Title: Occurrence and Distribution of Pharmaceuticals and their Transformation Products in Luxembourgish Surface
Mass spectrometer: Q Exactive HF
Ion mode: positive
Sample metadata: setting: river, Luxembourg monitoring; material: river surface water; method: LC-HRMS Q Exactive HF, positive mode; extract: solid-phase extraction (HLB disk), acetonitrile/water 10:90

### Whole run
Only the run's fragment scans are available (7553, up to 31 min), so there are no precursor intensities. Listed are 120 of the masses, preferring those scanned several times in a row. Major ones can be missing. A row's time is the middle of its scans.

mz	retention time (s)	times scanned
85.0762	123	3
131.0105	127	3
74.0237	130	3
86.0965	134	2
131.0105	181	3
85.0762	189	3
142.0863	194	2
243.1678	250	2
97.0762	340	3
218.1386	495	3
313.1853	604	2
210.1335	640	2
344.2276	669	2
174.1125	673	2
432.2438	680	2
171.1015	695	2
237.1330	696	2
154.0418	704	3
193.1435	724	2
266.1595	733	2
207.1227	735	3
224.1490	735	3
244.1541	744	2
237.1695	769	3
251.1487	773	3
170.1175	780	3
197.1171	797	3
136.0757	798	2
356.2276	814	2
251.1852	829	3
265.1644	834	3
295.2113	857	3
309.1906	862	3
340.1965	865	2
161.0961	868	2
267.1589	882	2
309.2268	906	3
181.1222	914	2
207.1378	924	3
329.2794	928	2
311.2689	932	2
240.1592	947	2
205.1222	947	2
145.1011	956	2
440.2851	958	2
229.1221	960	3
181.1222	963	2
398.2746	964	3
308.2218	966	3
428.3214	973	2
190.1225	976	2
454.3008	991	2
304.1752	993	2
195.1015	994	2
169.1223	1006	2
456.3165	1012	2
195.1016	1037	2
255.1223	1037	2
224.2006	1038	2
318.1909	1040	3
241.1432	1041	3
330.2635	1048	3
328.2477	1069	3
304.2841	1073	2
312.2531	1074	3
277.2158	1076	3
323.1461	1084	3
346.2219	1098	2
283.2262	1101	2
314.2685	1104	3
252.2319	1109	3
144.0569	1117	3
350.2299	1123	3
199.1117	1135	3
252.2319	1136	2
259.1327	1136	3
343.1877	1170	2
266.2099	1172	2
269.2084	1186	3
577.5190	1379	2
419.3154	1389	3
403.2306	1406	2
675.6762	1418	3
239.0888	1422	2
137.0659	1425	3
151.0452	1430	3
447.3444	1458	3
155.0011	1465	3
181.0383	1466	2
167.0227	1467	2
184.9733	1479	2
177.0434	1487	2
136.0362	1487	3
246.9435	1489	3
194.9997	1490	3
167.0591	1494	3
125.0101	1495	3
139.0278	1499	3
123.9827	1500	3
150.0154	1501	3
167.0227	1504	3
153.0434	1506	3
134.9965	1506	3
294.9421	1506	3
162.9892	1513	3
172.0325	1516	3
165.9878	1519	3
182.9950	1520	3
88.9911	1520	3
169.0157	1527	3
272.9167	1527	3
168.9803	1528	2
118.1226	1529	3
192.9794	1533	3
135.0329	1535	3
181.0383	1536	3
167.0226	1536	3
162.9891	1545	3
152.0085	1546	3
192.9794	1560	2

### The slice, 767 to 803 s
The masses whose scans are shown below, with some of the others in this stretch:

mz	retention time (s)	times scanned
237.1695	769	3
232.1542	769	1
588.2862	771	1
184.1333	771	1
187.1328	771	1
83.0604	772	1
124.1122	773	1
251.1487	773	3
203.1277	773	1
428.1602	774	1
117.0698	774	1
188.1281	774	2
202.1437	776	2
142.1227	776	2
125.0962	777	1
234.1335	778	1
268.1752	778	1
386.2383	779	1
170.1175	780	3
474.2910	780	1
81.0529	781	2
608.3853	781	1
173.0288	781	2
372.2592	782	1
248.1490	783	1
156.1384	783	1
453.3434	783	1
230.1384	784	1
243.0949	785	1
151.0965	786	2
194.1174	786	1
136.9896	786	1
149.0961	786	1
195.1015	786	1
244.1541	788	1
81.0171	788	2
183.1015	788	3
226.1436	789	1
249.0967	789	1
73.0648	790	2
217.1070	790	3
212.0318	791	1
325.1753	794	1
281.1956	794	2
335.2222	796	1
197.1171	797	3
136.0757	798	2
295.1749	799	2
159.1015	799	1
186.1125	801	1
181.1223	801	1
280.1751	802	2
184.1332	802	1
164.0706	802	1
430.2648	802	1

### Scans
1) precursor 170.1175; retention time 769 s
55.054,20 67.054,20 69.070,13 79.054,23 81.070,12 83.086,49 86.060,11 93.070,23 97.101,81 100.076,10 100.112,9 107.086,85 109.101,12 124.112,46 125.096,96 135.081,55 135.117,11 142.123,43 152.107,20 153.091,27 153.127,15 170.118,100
Ion formula C9H16NO2+; adduct and structure open. May be an in-source fragment.
Peaks:
  55.054 C4H7+
  67.054 C5H7+
  69.070 C5H9+
  79.054 C6H7+ (loss of C3H9NO2)
  81.070 C6H9+ (loss of C3H7NO2)
  83.086 C6H11+ (loss of C3H5NO2)
  86.060 C4H8NO+ (loss of C5H8O)
  93.070 C7H9+ (loss of C2H7NO2)
  97.101 C7H13+ (loss of C2H3NO2)
  100.076 C5H10NO+ (loss of C4H6O)
  100.112 C6H14N+ (loss of C3H2O2)
  107.086 C8H11+ (loss of CH5NO2)
  109.101 C8H13+ (loss of CH3NO2)
  124.112 C8H14N+ (loss of CH2O2)
  125.096 C8H13O+ (loss of CH3NO)
  135.081 C9H11O+ (loss of H2O + NH3)
  142.123 C8H16NO+ (loss of CO)
  152.107 C9H14NO+ (loss of H2O)
  153.091 C9H13O2+ (loss of NH3)
  170.118 precursor

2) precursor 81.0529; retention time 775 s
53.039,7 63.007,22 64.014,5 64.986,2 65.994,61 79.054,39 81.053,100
Best ion formula, uncertain: C5H6N+. The selected precursor is its M+1 isotope peak.

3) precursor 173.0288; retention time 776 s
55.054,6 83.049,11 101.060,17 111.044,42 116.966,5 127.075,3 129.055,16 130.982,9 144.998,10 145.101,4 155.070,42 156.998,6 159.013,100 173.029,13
Low-mass fragments fit 111.044 C6H7O2+, 101.060 C5H9O2+, 83.049 C5H7O+, 55.054 C4H7+. Formula: undetermined. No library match.

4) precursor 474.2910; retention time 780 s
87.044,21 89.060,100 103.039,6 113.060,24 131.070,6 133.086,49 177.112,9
Ion C20H44NO11+, likely [M+NH4]+ of C20H40O11; structure open.
Candidates for C20H40O11 [M+NH4]+, with the chance of each:
  O=C(O)CCCOCCOCCOCCOCCOCCOCCOCCOCCO (in silico): 0.07
  COC(=O)CCOCCOCCOCCOCCOCCOCCOCCOCCO: 0.06
  not listed: 0.87
Peaks:
  87.044 C4H7O2+
  89.060 C4H9O2+
  103.039 C4H7O3+
  113.060 C6H9O2+
  131.070 C6H11O3+
  133.086 C6H13O3+
  177.112 C8H17O4+

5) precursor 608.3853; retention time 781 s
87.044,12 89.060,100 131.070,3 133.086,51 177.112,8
Tentative: HO-PEG13-OH (C26H54O14, [M+NH4]+), OCCOCCOCCOCCOCCOCCOCCOCCOCCOCCOCCOCCOCCO, or a close isomer.
Peaks:
  87.044 C4H7O2+
  89.060 C4H9O2+
  133.086 C6H13O3+
  177.112 C8H17O4+

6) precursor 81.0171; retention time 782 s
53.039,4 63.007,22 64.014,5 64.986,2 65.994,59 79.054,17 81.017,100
Mass differences fit H2O to 63.007. Formula: undetermined. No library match.

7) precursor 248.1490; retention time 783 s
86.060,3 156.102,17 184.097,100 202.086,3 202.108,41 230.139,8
Ion C11H22NO5+, likely [M+H]+ of C11H21NO5; structure open. Likely class: Carboxylic acids and derivatives.
Peaks:
  156.102 C8H14NO2+ (loss of C3H8O3)
  184.097 C9H14NO3+
  202.108 C9H16NO4+ (loss of C2H6O)
  230.139 C11H20NO4+ (loss of H2O)

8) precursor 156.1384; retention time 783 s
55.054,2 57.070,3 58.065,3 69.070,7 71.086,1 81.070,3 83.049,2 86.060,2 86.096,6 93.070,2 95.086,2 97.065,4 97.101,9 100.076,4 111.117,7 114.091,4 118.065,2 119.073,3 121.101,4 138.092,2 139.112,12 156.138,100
Ion formula C9H18NO+; adduct and structure open.
Peaks:
  55.054 C4H7+
  57.070 C4H9+ (loss of C5H9NO)
  58.065 C3H8N+ (loss of C6H10O)
  69.070 C5H9+ (loss of C4H9NO)
  71.086 C5H11+ (loss of C4H7NO)
  81.070 C6H9+ (loss of C3H9NO)
  83.049 C5H7O+ (loss of C4H11N)
  86.060 C4H8NO+ (loss of C5H10)
  86.096 C5H12N+ (loss of C4H6O)
  93.070 C7H9+
  95.086 C7H11+ (loss of C2H7NO)
  97.065 C6H9O+ (loss of C3H9N)
  97.101 C7H13+ (loss of C2H5NO)
  100.076 C5H10NO+ (loss of C4H8)
  111.117 C8H15+ (loss of CH3NO)
  114.091 C6H12NO+ (loss of C3H6)
  121.101 C9H13+ (loss of H2O + NH3)
  139.112 C9H15O+ (loss of NH3)
  156.138 precursor

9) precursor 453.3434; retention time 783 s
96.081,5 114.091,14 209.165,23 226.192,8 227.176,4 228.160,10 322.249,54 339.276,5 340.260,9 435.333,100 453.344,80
[M+H]+ of C24H44N4O4; best candidate, uncertain: O=C1CCCCCNC(=O)CCCCCNC(=O)CCCCCNC(=O)CCCCCN1.
Candidates for C24H44N4O4 [M+H]+, with the chance of each:
  O=C1CCCCCNC(=O)CCCCCNC(=O)CCCCCNC(=O)CCCCCN1: 0.64
  not listed: 0.36
Peaks:
  96.081 C6H10N+
  114.091 C6H12NO+
  209.165 C12H21N2O+
  226.192 C12H24N3O+
  227.176 C12H23N2O2+
  228.160 C12H22NO3+
  322.249 C18H32N3O2+
  339.276 C18H35N4O2+
  340.260 C18H34N3O3+
  435.333 C24H43N4O3+ (loss of H2O)
  453.344 precursor

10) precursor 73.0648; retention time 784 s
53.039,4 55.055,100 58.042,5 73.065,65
Ion C4H9O+, likely [M+H]+ of C4H8O; structure open. Likely class: Organooxygen compounds.
Candidates for C4H8O [M+H]+, with the chance of each:
  Butanone, CCC(C)=O: 0.47
  2-methylpropanal, CC(C)C=O: 0.11
  not listed: 0.42
Peaks:
  55.055 C4H7+ (loss of H2O)
  73.065 precursor

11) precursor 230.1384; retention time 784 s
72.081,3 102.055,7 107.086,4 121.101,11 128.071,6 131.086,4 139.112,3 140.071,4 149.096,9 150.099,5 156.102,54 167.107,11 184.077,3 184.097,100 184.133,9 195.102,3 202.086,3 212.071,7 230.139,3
Elutes with scan 7, and the two masses fit one molecule, C11H21NO5, as [M+H]+ there and [M+H-H2O]+ here. That would make the ion C11H20NO4+.
Peaks:
  102.055 C4H8NO2+
  121.101 C9H13+
  128.071 C6H10NO2+
  149.096 C10H13O+
  156.102 C8H14NO2+ (loss of C3H6O2)
  167.107 C10H15O2+ (loss of CH5NO2)
  184.097 C9H14NO3+ (loss of C2H6O)
  184.133 C10H18NO2+ (loss of CH2O2)
  230.139 precursor

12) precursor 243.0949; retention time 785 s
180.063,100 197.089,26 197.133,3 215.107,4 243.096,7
Best ion formula, uncertain: C8H14F3N2O3+. Likely class: Carboxylic acids and derivatives. This scan alone may not settle the call.
Candidates for C8H13F3N2O3 [M+H]+, with the chance of each:
  N(6)-trifluoroacetyl-lysine, NC(CCCCNC(=O)C(F)(F)F)C(=O)O: 0.28
  not listed: 0.72
Peaks:
  180.063 C7H9F3NO+ (loss of CH5NO2)
  197.089 C7H12F3N2O+ (loss of CH2O2)
  243.096 precursor

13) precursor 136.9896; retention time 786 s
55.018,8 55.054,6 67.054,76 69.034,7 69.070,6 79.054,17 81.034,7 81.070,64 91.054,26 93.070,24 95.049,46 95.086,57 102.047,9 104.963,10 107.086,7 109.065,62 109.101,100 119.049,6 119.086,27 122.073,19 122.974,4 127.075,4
Low-mass fragments fit 55.018 C3H3O+. Formula: undetermined. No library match.

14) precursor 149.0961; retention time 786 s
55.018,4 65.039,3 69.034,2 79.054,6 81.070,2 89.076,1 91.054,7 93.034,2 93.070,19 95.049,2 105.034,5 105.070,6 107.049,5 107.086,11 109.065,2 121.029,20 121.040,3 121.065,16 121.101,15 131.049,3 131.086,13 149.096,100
Ion formula C10H13O+; adduct and structure open.
Peaks:
  55.018 C3H3O+ (loss of C7H10)
  65.039 C5H5+ (loss of C5H8O)
  69.034 C4H5O+ (loss of C6H8)
  79.054 C6H7+ (loss of C4H6O)
  81.070 C6H9+ (loss of C4H4O)
  91.054 C7H7+ (loss of C3H6O)
  93.034 C6H5O+ (loss of C4H8)
  93.070 C7H9+ (loss of C3H4O)
  95.049 C6H7O+ (loss of C4H6)
  105.034 C7H5O+ (loss of C3H8)
  105.070 C8H9+ (loss of C2H4O)
  107.049 C7H7O+ (loss of C3H6)
  107.086 C8H11+ (loss of C2H2O)
  109.065 C7H9O+ (loss of C3H4)
  121.065 C8H9O+ (loss of C2H4)
  121.101 C9H13+ (loss of CO)
  131.086 C10H11+ (loss of H2O)
  149.096 precursor

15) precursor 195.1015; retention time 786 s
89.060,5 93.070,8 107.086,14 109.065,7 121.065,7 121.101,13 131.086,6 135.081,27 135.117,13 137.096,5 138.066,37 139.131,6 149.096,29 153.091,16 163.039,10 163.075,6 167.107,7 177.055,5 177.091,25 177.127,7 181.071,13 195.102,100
Ion C11H15O3+, likely [M+H]+ of C11H14O3; structure open.
Peaks:
  93.070 C7H9+
  107.086 C8H11+ (loss of C3H4O3)
  109.065 C7H9O+ (loss of C4H6O2)
  121.065 C8H9O+ (loss of C3H6O2)
  121.101 C9H13+ (loss of C2H2O3)
  131.086 C10H11+ (loss of CH2O2 + H2O)
  135.081 C9H11O+ (loss of C2H4O2)
  137.096 C9H13O+ (loss of C2H2O2)
  149.096 C10H13O+ (loss of CH2O2)
  153.091 C9H13O2+ (loss of C2H2O)
  163.075 C10H11O2+ (loss of CH4O)
  167.107 C10H15O2+ (loss of CO)
  177.091 C11H13O2+ (loss of H2O)
  195.102 precursor

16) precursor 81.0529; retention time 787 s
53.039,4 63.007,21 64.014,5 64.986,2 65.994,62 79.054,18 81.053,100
Best ion formula, uncertain: C5H6N+. The selected precursor is its M+1 isotope peak.

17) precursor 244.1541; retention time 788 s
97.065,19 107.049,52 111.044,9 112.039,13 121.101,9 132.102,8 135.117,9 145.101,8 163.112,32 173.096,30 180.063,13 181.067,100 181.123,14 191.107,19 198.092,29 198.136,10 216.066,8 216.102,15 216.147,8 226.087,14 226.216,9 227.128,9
Best ion formula, uncertain: C12H22NO4+.

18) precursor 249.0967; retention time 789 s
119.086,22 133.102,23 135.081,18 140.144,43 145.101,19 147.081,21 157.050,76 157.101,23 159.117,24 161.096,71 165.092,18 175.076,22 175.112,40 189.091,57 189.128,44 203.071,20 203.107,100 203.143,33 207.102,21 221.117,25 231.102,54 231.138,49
Best ion formula, uncertain: C10H17O7+. This ion alone may not settle the call. Much of the strong signal is not assigned to this ion.

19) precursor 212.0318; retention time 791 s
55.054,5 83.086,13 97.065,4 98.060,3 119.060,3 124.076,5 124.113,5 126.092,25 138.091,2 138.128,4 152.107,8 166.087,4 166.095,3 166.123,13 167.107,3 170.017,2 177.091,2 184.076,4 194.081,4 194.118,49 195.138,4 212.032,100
Low-mass fragments fit 98.060 C5H8NO+, 55.054 C4H7+. Formula: undetermined. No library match.

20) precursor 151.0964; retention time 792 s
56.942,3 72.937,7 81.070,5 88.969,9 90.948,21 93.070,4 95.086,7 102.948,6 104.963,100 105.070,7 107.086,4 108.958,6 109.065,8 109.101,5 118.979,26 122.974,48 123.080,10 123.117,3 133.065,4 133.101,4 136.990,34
Ion C6H15O4+, likely [M+H]+ of C6H14O4; structure open. Much of the strong signal is not assigned to this ion.

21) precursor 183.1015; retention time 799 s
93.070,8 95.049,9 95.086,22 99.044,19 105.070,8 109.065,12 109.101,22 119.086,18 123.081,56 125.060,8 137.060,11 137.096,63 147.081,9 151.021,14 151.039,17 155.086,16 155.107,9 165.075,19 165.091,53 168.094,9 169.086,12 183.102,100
Ion C10H15O3+, likely [M+H]+ of C10H14O3; structure open.
Peaks:
  93.070 C7H9+ (loss of C3H6O3)
  95.049 C6H7O+ (loss of C4H8O2)
  95.086 C7H11+ (loss of C3H4O3)
  99.044 C5H7O2+ (loss of C5H8O)
  105.070 C8H9+ (loss of C2H6O3)
  109.065 C7H9O+ (loss of C3H6O2)
  109.101 C8H13+ (loss of C2H2O3)
  119.086 C9H11+ (loss of CH2O2 + H2O)
  123.081 C8H11O+ (loss of C2H4O2)
  125.060 C7H9O2+ (loss of C3H6O)
  137.060 C8H9O2+ (loss of C2H6O)
  137.096 C9H13O+ (loss of CH2O2)
  147.081 C10H11O+ (loss of 2 H2O)
  155.107 C9H15O2+ (loss of CO)
  165.091 C10H13O2+ (loss of H2O)
  169.086 C9H13O3+ (loss of CH2)
  183.102 precursor

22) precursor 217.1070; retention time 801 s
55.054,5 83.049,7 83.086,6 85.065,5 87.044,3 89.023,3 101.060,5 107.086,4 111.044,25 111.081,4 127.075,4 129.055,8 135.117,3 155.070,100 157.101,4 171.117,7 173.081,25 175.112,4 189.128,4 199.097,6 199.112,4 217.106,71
Ion formula C10H17O5+; adduct and structure open.
Peaks:
  55.054 C4H7+
  83.049 C5H7O+
  83.086 C6H11+
  85.065 C5H9O+
  101.060 C5H9O2+
  107.086 C8H11+
  111.044 C6H7O2+
  127.075 C7H11O2+ (loss of C3H6O3)
  129.055 C6H9O3+ (loss of C4H8O2)
  155.070 C8H11O3+ (loss of C2H6O2)
  173.081 C8H13O4+ (loss of C2H4O)
  199.097 C10H15O4+ (loss of H2O)
  217.106 precursor

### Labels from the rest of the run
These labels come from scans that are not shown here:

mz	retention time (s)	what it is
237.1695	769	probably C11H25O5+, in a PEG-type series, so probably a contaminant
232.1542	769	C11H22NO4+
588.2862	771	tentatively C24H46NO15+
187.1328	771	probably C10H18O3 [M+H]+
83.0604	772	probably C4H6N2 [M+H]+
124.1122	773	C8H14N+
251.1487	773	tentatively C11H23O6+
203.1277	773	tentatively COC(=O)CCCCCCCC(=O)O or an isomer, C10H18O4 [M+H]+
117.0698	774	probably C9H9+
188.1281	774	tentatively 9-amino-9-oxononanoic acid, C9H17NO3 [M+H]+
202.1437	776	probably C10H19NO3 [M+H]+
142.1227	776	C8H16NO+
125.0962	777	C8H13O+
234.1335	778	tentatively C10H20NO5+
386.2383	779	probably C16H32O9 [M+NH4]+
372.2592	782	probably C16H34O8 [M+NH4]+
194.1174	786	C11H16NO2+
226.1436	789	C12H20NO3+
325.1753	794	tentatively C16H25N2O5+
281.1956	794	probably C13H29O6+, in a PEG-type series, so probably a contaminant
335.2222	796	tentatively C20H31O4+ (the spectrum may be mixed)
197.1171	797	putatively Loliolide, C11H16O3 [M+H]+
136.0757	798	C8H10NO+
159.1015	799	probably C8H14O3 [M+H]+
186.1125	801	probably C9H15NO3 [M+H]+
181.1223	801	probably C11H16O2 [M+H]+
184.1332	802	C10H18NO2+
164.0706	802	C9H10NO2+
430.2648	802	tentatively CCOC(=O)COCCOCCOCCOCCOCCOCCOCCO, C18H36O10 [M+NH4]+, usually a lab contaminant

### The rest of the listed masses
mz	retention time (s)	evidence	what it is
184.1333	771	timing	probably [M+H-H2O]+ of the molecule that gives 202.1437 (C10H19NO3)
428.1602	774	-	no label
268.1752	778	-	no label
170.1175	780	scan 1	C9H16NO2+
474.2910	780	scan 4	probably C20H40O11 [M+NH4]+
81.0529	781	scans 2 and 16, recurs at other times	perhaps an isotope peak of C5H6N+ (perhaps background, or a peak's tail)
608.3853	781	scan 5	tentatively HO-PEG13-OH or an isomer, C26H54O14 [M+NH4]+, usually a lab contaminant
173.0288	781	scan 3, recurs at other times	no label (perhaps background, or a peak's tail)
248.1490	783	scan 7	probably C11H21NO5 [M+H]+
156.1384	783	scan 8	C9H18NO+
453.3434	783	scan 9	tentatively O=C1CCCCCNC(=O)CCCCCNC(=O)CCCCCNC(=O)CCCCCN1, C24H44N4O4 [M+H]+, usually a lab contaminant
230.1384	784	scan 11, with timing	probably [M+H-H2O]+ of the molecule that gives 248.1490 (C11H21NO5)
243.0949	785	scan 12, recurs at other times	tentatively C8H14F3N2O3+ (perhaps background, or a peak's tail)
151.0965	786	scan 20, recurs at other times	probably C6H14O4 [M+H]+ (the spectrum may be mixed) (perhaps background, or a peak's tail)
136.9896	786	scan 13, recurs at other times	no label (perhaps background, or a peak's tail)
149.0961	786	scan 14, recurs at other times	C10H13O+ (perhaps background, or a peak's tail)
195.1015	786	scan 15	probably C11H14O3 [M+H]+
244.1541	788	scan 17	tentatively C12H22NO4+
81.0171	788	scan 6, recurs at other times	no label (perhaps background, or a peak's tail)
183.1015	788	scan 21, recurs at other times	probably C10H14O3 [M+H]+ (perhaps background, or a peak's tail)
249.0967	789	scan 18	tentatively C10H17O7+ (the spectrum may be mixed)
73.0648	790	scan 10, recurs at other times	probably C4H8O [M+H]+ (perhaps background, or a peak's tail)
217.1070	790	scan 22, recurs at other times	C10H17O5+ (perhaps background, or a peak's tail)
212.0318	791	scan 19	no label
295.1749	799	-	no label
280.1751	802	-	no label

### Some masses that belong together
- At 776 s, 2 masses probably come from one molecule, C10H19NO3: 202.1437 [M+H]+ and 184.1333 [M+H-H2O]+.
- At 783 s, 2 masses probably come from one molecule, C11H21NO5: 248.1490 [M+H]+ and 230.1384 [M+H-H2O]+.